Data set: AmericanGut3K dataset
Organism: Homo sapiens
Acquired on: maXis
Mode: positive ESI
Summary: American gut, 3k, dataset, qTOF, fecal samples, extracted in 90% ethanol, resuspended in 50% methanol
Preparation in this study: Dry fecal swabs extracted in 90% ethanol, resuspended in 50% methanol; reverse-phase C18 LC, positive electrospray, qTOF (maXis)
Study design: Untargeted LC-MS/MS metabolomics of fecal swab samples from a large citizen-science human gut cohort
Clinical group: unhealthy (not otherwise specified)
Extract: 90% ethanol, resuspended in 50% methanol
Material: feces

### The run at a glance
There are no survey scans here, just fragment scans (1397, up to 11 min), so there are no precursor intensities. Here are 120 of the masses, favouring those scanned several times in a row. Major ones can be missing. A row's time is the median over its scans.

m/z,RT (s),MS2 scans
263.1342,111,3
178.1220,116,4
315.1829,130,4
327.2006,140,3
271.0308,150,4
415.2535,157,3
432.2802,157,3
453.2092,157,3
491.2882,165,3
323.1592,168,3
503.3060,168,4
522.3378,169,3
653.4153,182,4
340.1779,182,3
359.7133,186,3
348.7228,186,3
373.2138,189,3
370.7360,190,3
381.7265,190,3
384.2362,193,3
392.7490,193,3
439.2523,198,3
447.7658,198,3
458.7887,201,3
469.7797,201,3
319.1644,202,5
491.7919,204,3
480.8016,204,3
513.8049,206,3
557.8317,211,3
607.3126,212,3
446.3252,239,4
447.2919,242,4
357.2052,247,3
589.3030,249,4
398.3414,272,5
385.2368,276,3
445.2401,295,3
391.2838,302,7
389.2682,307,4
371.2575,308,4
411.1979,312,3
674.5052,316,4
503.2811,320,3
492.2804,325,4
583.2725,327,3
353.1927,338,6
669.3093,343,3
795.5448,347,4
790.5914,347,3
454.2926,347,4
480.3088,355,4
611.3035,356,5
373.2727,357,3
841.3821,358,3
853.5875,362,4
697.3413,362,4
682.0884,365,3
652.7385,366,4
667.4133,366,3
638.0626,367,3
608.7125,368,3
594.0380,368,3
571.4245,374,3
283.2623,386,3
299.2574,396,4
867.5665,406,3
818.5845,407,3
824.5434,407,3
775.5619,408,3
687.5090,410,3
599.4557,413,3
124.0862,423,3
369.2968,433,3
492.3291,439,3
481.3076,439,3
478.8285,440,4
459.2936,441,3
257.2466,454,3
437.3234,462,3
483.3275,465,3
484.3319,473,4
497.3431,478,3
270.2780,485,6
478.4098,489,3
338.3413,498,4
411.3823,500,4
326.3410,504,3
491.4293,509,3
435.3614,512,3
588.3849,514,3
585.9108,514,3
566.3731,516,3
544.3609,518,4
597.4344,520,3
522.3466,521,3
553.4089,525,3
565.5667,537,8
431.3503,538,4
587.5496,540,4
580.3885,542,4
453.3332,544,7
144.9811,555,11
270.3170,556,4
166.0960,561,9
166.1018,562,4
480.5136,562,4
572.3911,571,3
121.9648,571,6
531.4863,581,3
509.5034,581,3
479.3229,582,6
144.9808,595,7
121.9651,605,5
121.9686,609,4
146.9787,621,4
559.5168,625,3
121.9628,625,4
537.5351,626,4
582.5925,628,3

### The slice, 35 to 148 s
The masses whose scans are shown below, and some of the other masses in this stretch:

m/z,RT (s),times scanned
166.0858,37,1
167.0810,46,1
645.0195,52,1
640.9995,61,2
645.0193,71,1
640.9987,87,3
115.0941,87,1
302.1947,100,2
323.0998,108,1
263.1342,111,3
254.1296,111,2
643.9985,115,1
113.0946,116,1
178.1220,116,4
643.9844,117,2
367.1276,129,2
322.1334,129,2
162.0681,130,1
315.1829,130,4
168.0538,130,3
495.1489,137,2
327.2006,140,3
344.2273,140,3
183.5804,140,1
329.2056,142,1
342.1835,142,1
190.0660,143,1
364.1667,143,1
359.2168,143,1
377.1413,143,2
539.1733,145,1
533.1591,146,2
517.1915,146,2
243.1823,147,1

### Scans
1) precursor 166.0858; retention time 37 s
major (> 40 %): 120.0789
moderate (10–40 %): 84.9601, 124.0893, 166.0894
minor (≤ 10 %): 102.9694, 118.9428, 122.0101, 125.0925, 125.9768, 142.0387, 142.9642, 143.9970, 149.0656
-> Ion formula probably C9H12NO2+. This scan alone may not settle the call.

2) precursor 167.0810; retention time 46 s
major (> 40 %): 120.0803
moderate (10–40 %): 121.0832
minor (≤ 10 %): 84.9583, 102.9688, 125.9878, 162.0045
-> Ion formula probably C8H11N2O2+. This spectrum alone may not be enough to confirm it.

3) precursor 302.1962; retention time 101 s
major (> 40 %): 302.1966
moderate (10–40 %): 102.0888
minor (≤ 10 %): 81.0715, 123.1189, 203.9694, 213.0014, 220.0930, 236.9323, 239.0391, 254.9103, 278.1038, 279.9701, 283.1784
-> Ion formula C15H28NO5+; adduct and structure open. This scan alone may not settle the call.

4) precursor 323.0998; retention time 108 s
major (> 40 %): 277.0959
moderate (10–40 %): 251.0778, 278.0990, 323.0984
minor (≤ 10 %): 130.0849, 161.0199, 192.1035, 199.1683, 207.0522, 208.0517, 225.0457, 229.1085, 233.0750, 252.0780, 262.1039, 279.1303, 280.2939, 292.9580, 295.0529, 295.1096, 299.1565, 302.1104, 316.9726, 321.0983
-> Ion formula probably C11H20N2O7P+. This scan alone may not settle the call. Confidence 0.73.
Peak formulas, by exact mass:
- 130.0849 = C6H12NO2+
- 207.0522 = C6H12N2O4P+
- 251.0778 = C8H16N2O5P+ loss of C3H4O2
- 277.0959 = C10H18N2O5P+ loss of CH2O2
- 323.0984 = C11H20N2O7P+ precursor
Chance of each structure for C11H19N2O7P [M+H]+:
- 27% CC(C)(C)c1onc(OCP(=O)(O)O)c1CC(N)C(=O)O
- 73% none of these

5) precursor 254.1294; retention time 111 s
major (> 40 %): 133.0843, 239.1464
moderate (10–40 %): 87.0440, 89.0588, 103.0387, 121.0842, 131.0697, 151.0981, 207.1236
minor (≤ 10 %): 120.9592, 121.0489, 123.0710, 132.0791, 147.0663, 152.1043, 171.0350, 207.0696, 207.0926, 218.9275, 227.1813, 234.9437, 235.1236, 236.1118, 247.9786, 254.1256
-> No formula scored well. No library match.

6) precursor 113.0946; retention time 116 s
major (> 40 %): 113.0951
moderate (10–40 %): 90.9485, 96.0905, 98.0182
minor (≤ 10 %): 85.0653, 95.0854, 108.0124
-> By mass alone: 95.0854 C7H11+, 85.0653 C5H9O+. No formula scored well. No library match.

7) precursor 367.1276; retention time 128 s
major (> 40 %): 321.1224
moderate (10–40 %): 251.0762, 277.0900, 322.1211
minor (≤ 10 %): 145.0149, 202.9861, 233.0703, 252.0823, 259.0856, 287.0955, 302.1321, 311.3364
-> C20H19N2O5+; most likely C20H18N2O5 as [M+H]+. No structure assigned. This scan alone may not settle the call. Confidence 0.74.
Peak formulas, by exact mass:
- 233.0703 = C15H9N2O+
- 259.0856 = C17H11N2O+
- 321.1224 = C19H17N2O3+ loss of CH2O2

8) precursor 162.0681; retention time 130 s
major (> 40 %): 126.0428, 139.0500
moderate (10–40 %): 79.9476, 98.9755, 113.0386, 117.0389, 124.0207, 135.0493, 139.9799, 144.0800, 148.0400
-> No formula scored well. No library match.

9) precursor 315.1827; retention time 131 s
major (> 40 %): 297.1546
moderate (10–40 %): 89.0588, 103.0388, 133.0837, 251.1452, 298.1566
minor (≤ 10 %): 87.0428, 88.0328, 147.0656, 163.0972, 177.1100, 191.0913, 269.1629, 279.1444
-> Probably not a sample metabolite as such: magnesium adduct ion, MgC15H31O3S+. Confidence 0.50.

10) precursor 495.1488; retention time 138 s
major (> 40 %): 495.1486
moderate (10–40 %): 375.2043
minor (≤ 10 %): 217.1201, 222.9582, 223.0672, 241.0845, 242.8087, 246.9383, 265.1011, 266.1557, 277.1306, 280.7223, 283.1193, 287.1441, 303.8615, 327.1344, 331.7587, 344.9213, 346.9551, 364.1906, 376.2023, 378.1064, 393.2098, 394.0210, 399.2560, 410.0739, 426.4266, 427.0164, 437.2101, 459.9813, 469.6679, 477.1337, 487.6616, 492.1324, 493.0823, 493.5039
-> Ion formula probably C19H28KN4O9+. Another ion of the same compound would help confirm this.

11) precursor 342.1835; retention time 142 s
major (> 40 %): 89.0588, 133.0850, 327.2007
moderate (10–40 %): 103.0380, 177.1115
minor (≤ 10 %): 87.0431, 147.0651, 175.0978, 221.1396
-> Probably not a sample metabolite as such: magnesium adduct ion, MgC18H28N3S+. Confidence 0.64.

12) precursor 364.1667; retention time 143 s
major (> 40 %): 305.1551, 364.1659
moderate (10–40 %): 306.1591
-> Ion formula C21H22N3O3+; adduct and structure open. This scan alone may not settle the call.

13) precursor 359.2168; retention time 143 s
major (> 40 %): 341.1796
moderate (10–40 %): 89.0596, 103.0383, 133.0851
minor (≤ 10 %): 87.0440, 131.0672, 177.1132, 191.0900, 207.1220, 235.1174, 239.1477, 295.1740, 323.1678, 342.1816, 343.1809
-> By mass alone: 103.0383 C4H7O3+, 89.0596 C4H9O2+, 87.0440 C4H7O2+. Commonly read as 89.0596 (polyethylene glycol unit), though other structures fit. No formula scored well. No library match.

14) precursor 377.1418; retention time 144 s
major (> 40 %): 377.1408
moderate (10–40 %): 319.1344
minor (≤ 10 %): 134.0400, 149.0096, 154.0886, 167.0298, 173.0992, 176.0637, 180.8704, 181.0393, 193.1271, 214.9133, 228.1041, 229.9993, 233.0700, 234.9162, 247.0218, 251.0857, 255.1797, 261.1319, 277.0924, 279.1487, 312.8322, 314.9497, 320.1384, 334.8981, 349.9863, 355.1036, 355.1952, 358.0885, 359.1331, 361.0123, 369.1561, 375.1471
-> Ion formula probably C14H26NaO10+. This scan alone may not settle the call.

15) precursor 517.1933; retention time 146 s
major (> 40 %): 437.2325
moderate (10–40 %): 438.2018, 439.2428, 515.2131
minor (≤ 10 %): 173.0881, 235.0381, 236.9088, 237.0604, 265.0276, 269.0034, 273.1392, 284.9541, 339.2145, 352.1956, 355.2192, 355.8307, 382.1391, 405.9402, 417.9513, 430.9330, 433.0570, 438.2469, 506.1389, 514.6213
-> Ion formula probably C18H38NaO13S+. Another ion of the same compound would help confirm this. Confidence 0.68.
Peak formulas, by exact mass:
- 237.0604 = C8H13O8+
- 437.2325 = C18H38NaO10+ loss of SO3

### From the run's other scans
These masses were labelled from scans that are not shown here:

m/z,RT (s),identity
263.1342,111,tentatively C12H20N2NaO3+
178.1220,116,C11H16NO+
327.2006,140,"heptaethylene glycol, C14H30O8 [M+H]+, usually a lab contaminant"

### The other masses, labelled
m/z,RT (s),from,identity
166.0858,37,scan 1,tentatively C9H12NO2+
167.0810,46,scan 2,tentatively C8H11N2O2+
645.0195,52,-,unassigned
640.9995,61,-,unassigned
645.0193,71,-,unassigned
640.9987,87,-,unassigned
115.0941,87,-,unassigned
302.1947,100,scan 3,probably C15H28NO5+
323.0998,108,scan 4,tentatively C11H20N2O7P+
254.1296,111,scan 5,unassigned
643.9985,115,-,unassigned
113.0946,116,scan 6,unassigned
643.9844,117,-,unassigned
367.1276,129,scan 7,probably C20H18N2O5 [M+H]+
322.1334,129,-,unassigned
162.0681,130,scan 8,unassigned
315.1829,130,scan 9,probably a magnesium adduct ion
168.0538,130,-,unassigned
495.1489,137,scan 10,tentatively C19H28KN4O9+
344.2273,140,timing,"probably [M+NH4]+ of the molecule that gives 327.2006 (heptaethylene glycol), usually a lab contaminant"
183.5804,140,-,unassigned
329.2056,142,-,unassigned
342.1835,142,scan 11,"probably a magnesium adduct ion, in a PEG-type series, so probably a contaminant"
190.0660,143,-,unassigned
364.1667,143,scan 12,probably C21H22N3O3+
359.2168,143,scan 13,unassigned
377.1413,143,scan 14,tentatively C14H26NaO10+
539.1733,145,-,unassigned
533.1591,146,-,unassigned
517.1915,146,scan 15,tentatively C18H38NaO13S+
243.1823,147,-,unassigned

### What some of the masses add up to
- At 140 s, 2 masses probably come from one molecule, heptaethylene glycol (C14H30O8), usually a lab contaminant: 327.2006 [M+H]+ and 344.2273 [M+NH4]+.